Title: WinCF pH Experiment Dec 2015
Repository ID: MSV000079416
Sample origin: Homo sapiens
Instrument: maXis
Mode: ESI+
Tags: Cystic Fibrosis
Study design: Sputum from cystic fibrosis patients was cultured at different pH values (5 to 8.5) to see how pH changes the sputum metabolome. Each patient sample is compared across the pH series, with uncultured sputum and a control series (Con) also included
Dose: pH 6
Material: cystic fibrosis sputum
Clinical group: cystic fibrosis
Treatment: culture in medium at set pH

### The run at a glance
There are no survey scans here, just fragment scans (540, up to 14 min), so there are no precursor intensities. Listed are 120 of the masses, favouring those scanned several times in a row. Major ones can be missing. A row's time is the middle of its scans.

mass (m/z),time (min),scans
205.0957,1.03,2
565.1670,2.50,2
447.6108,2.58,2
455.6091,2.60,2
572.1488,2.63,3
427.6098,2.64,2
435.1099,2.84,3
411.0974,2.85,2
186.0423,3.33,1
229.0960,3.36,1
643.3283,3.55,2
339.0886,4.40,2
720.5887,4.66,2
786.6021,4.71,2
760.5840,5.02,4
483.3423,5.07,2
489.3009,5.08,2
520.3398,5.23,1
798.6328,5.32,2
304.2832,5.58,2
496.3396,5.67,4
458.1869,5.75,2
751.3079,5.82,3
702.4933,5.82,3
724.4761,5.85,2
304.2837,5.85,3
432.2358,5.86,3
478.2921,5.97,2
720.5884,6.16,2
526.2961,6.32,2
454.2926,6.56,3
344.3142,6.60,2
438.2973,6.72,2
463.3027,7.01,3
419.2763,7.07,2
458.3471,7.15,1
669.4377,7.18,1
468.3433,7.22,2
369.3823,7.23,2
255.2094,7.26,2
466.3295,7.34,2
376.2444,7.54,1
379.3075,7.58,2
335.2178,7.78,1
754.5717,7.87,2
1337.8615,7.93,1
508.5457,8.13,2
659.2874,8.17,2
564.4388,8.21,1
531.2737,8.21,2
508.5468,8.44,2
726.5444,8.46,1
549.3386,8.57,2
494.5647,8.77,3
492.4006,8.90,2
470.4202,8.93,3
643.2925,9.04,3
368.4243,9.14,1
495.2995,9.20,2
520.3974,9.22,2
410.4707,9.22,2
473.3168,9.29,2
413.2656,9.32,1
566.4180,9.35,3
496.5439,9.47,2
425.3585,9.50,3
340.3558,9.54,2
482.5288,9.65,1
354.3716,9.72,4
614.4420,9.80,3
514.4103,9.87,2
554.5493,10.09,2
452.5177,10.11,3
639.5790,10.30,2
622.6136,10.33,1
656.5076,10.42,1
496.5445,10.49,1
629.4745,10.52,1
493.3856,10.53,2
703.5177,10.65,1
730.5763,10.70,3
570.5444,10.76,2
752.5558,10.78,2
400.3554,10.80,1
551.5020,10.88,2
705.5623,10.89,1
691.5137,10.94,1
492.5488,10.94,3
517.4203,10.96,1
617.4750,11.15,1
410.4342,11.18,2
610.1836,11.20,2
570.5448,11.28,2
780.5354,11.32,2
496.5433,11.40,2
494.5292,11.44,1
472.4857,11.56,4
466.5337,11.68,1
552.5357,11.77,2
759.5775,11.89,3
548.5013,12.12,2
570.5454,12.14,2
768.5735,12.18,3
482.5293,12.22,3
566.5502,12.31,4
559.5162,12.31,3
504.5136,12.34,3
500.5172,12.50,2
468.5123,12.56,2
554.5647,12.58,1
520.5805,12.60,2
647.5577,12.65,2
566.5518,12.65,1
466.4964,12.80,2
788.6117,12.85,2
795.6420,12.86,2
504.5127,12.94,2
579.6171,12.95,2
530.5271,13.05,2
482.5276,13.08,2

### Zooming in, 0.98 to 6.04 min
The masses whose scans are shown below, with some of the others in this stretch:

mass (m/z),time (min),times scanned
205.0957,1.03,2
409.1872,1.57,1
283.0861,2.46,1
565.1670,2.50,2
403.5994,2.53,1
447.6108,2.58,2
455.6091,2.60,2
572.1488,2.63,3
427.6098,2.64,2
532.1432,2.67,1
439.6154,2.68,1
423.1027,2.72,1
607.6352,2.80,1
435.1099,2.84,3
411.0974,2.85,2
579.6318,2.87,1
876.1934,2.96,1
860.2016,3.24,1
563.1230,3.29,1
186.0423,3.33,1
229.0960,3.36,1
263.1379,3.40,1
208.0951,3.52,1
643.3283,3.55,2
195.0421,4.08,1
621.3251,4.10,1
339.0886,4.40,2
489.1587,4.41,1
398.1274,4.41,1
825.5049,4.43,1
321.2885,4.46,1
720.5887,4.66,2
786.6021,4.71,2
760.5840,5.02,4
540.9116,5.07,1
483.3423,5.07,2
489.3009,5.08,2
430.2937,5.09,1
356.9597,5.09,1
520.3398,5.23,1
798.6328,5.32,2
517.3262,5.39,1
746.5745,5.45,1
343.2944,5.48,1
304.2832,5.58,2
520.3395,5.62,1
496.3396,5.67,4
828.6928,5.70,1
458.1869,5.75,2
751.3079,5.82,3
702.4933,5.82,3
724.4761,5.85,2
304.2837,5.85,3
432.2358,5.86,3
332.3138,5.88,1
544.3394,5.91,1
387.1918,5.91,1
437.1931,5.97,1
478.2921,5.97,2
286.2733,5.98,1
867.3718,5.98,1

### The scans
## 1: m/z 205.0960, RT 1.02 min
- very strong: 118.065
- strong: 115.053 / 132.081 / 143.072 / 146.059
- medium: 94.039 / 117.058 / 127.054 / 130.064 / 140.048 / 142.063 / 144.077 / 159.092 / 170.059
Tentative: Tryptophan (C11H12N2O2, [M+H]+), c12ccccc1c(CC(N)C(=O)O)c[nH]2, or a close isomer.
Annotated peaks:
- 115.053 = C9H7+
- 118.065 = C8H8N+
- 127.054 = C10H7+
- 130.064 = C9H8N+
- 132.081 = C9H10N+
- 140.048 = C10H6N+
- 142.063 = C10H8N+
- 143.072 = C10H9N+•
- 146.059 = C9H8NO+
- 159.092 = C10H11N2+
- 170.059 = C11H8NO+

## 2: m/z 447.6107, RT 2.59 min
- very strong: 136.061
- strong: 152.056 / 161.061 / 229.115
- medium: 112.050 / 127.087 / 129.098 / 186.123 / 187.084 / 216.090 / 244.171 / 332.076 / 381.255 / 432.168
Small ions: 112.050 C4H6N3O+. Formula: undetermined. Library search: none.

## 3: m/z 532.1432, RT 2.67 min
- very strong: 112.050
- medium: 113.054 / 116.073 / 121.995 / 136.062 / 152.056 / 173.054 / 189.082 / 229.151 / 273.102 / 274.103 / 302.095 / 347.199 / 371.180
Ion formula probably C19H27N5O11P+.
Chance of each structure for C19H26N5O11P [M+H]+:
- Cc1cn(C2CC(OP(=O)(O)OCC3OC(n4ccc(N)nc4=O)CC3O)C(CO)O2)c(=O)[nH]c1=O (38%)
- Cc1cn(C2CC(O)C(COP(=O)(O)OC3CC(n4ccc(N)nc4=O)OC3CO)O2)c(=O)[nH]c1=O (6%)
- other (56%)
Annotated peaks:
- 112.050 = C4H6N3O+
- 152.056 = C5H6N5O+
- 173.054 = C6H9N2O4+
- 371.180 = C17H27N2O7+

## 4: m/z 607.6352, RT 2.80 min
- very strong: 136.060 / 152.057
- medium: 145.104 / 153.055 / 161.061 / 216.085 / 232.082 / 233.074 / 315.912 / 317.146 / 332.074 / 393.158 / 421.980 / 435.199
Small ions: 153.055 C8H9O3+. Formula: undetermined. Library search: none.

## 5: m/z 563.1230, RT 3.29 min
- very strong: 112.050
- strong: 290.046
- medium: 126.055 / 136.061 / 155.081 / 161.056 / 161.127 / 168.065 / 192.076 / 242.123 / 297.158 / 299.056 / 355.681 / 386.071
Small ions: 126.055 C6H8NO2+. Formula: undetermined. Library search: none.

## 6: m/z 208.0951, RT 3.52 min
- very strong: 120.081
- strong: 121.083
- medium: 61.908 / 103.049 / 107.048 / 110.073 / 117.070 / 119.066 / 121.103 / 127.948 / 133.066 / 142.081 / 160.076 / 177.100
C11H14NO3+; most likely C11H13NO3 as [M+H]+. No structure assigned.
Chance of each structure for C11H13NO3 [M+H]+:
- N-acetylphenylalanine, CC(=O)NC(Cc1ccccc1)C(=O)O (25%)
- other (75%)
Annotated peaks:
- 107.048 = C7H7O+
- 117.070 = C9H9+
- 120.081 = C8H10N+
- 160.076 = C10H10NO+

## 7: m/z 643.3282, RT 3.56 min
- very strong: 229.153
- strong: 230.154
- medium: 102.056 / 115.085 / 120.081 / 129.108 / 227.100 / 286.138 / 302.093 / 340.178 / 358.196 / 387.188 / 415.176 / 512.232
Small ions: 120.081 C8H10N+, 115.085 C5H11N2O+. Possible markers: 120.081 (phenylalanine immonium). Formula: undetermined. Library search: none.

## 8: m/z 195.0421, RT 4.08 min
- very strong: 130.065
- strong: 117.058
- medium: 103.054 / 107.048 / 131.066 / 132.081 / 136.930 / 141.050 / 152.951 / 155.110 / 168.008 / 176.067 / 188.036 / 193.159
Small ions: 103.054 C8H7+. Formula: undetermined. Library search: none.

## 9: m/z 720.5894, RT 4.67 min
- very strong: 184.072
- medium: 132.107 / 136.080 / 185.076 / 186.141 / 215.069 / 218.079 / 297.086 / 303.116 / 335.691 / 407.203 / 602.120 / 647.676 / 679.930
Level 3: PC O-32:0 | C40H82NO7P | [M+H]+. Only the total of carbons and double bonds is known.
Annotated peaks:
- 184.072 = C5H15NO4P+

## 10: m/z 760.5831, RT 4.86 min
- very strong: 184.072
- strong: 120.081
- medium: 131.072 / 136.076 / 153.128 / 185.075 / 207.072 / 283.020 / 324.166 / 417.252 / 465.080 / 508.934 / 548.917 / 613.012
Level 3: PC 34:1 | C42H82NO8P | [M+H]+. Only the total of carbons and double bonds is known.
Annotated peaks:
- 120.081 = C8H10N+
- 136.076 = C8H10NO+
- 184.072 = C5H15NO4P+
- 417.252 = C25H38O3P+

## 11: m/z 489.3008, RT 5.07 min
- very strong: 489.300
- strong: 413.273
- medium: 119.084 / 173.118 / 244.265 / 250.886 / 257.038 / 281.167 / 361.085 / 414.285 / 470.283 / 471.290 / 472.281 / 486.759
Losses from the precursor: H2O to 471.290. Formula: undetermined. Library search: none.

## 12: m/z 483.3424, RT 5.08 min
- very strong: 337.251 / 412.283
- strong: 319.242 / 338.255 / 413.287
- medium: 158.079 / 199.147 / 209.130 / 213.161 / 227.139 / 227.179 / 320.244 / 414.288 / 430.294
[M+NH4]+ of C26H43NO6. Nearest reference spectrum glycocholic acid, CC(CCC(=O)NCC(=O)O)C1CCC2C3C(O)CC4CC(O)CCC4(C)C3CC(O)C12C; the fit is partial, so an isomer is as likely.
Annotated peaks:
- 158.079 = C7H12NO3+
- 199.147 = C15H19+
- 227.139 = C11H19N2O3+
- 227.179 = C17H23+
- 319.242 = C24H31+
- 337.251 = C24H33O+
- 412.283 = C26H38NO3+
- 430.294 = C26H40NO4+

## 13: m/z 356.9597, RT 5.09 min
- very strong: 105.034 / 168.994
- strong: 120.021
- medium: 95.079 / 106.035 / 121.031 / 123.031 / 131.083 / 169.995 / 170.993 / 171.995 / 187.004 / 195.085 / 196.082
Formula: undetermined. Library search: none.

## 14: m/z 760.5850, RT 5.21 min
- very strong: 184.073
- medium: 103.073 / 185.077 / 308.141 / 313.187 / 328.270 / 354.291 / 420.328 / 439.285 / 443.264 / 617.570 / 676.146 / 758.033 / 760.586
phosphatidylcholine; PC 34:1; C42H82NO8P; [M+H]+. Sum composition; the individual chains are not resolved.
Annotated peaks:
- 184.073 = C5H15NO4P+
- 760.586 = precursor

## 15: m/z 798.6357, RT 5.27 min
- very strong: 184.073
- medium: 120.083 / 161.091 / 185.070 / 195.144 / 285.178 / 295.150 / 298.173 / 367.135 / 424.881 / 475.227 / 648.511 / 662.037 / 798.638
[M+H]+ of PC O-38:3, C46H88NO7P (rule-based lipid annotation).
Annotated peaks:
- 184.073 = C5H15NO4P+

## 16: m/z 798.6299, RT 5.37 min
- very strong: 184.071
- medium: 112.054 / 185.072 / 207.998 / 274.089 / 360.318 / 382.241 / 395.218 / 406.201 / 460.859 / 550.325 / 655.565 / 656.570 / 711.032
[M+H]+ of PC O-38:3, C46H88NO7P (rule-based lipid annotation).
Annotated peaks:
- 655.565 = C43H75O4+
- 656.570 = C39H79NO4P+

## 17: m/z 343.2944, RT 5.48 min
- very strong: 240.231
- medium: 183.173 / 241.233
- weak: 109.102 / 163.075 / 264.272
Composition C19H39N2O3+; not identified further. Class: Carboxylic acids and derivatives.
Annotated peaks:
- 183.173 = C12H23O+
- 240.231 = C15H30NO+

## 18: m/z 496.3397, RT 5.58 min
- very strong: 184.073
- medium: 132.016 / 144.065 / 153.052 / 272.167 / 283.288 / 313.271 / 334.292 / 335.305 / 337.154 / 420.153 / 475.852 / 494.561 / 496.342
Ion formula probably C24H51NO7P+. This scan alone may not settle the call.
Annotated peaks:
- 144.065 = C6H10NO3+
- 184.073 = C5H15NO4P+
- 313.271 = C19H37O3+
- 334.292 = C18H40NO4+
- 496.342 = precursor

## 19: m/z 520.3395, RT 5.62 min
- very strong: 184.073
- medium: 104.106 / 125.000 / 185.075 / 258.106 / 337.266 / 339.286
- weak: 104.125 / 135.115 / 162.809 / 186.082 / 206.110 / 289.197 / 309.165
lysophosphatidylcholine; LPC 18:2; C26H50NO7P; [M+H]+.
Annotated peaks:
- 104.106 = C5H14NO+
- 125.000 = C2H6O4P+
- 184.073 = C5H15NO4P+
- 339.286 = C21H39O3+

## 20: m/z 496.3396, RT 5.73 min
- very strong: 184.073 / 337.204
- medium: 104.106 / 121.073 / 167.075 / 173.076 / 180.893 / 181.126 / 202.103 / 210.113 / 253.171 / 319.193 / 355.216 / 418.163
Ion formula probably C24H51NO7P+. This scan alone may not settle the call.

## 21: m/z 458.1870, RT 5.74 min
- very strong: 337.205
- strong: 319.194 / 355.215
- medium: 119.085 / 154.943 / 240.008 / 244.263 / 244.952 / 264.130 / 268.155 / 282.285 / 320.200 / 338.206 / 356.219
Small ions: 119.085 C9H11+. Formula: undetermined. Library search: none.

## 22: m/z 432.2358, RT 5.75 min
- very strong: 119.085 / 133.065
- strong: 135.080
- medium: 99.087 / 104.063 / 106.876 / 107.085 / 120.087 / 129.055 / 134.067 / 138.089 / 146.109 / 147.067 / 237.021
Composition C24H34NO6+; not identified further.
Annotated peaks:
- 107.085 = C8H11+
- 119.085 = C9H11+
- 129.055 = C6H9O3+
- 133.065 = C9H9O+
- 135.080 = C9H11O+
- 147.067 = C9H9NO+•

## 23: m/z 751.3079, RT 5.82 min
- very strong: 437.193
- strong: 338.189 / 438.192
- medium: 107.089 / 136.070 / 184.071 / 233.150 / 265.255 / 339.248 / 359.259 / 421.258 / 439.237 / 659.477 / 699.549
Best formula C35H40F2N10O7 as [M+H]+; not identified further.

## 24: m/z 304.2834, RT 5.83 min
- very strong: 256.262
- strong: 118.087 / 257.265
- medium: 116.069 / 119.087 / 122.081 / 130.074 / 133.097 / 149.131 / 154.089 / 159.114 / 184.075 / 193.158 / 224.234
Ion formula probably C17H38NO3+.
Annotated peaks:
- 116.069 = C5H10NO2+
- 118.087 = C5H12NO2+
- 122.081 = C4H12NO3+
- 256.262 = C16H34NO+

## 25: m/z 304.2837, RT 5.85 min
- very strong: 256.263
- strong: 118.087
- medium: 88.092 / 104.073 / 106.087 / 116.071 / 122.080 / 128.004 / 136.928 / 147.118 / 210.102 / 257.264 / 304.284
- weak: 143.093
Ion formula probably C17H38NO3+.
Annotated peaks:
- 106.087 = C4H12NO2+
- 116.071 = C5H10NO2+
- 122.080 = C4H12NO3+
- 256.263 = C16H34NO+
- 304.284 = precursor

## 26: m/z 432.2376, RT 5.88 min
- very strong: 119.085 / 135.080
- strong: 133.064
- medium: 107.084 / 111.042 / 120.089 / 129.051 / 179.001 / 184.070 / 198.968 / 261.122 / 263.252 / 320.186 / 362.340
Ion formula probably C24H34NO6+.
Annotated peaks:
- 119.085 = C9H11+
- 133.064 = C9H9O+
- 135.080 = C9H11O+
- 320.186 = C18H26NO4+

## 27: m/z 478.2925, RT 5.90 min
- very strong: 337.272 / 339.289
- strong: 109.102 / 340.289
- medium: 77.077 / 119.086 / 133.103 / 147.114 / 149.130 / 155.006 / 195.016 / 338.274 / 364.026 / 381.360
Fragments are those of a lysophosphatidylethanolamine. Mass fits LPE 18:2, C23H44NO7P, as [M+H]+. The chain is known only by its carbons and double bonds.
Annotated peaks:
- 119.086 = C9H11+
- 337.272 = C21H37O3+
- 339.289 = C21H39O3+

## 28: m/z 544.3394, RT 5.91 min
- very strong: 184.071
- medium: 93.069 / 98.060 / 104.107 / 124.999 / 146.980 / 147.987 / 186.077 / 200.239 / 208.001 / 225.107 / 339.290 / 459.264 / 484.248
Ion formula probably C28H51NO7P+.
Annotated peaks:
- 93.069 = C7H9+
- 98.060 = C5H8NO+
- 104.107 = C5H14NO+
- 124.999 = C2H6O4P+
- 208.001 = C5H7NO6P+
- 339.290 = C21H39O3+
- 459.264 = C27H40O4P+

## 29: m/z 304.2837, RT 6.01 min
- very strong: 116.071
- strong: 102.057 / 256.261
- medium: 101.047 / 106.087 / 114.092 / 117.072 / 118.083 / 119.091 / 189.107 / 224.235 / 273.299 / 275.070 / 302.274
Ion formula probably C17H38NO3+. Much of the strong signal is not assigned to this ion.

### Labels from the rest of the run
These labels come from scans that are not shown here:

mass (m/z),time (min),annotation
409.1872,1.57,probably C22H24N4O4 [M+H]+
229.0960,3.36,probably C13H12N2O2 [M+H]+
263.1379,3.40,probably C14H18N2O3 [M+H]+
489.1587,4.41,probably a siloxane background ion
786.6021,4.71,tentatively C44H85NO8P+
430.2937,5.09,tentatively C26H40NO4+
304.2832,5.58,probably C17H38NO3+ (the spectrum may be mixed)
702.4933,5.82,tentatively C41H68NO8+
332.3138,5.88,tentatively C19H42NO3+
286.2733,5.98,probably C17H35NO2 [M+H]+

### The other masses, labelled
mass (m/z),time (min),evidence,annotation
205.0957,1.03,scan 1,"tentatively Tryptophan or an isomer, C11H12N2O2 [M+H]+"
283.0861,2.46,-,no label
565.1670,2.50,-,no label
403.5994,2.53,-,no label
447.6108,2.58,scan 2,no label
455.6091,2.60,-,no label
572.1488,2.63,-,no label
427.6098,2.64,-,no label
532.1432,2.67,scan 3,tentatively C19H27N5O11P+
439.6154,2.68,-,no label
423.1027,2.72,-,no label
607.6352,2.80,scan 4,no label
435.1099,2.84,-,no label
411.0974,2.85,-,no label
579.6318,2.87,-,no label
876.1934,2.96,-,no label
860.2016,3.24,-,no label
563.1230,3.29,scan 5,no label
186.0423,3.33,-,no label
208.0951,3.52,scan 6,probably C11H13NO3 [M+H]+
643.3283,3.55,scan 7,no label
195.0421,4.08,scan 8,no label
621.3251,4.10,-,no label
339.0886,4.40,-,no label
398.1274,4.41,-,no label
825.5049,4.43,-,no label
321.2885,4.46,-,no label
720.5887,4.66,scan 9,"PC O-32:0, C40H82NO7P [M+H]+"
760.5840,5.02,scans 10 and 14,"PC 34:1, C42H82NO8P [M+H]+"
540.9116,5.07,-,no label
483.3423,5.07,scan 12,"tentatively glycocholic acid or an isomer, C26H43NO6 [M+NH4]+"
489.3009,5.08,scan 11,no label
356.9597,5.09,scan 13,no label
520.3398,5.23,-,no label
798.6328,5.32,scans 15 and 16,"PC O-38:3, C46H88NO7P [M+H]+"
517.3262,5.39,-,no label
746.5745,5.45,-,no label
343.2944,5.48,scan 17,C19H39N2O3+
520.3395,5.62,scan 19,"LPC 18:2, C26H50NO7P [M+H]+"
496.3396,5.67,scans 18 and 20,tentatively C24H51NO7P+
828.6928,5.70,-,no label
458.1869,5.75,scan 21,no label
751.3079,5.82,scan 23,probably C35H40F2N10O7 [M+H]+
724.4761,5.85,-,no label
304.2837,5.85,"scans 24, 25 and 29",tentatively C17H38NO3+
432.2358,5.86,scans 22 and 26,C24H34NO6+
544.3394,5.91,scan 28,tentatively C28H51NO7P+
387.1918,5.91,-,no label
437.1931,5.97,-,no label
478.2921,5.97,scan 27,"LPE 18:2, C23H44NO7P [M+H]+"
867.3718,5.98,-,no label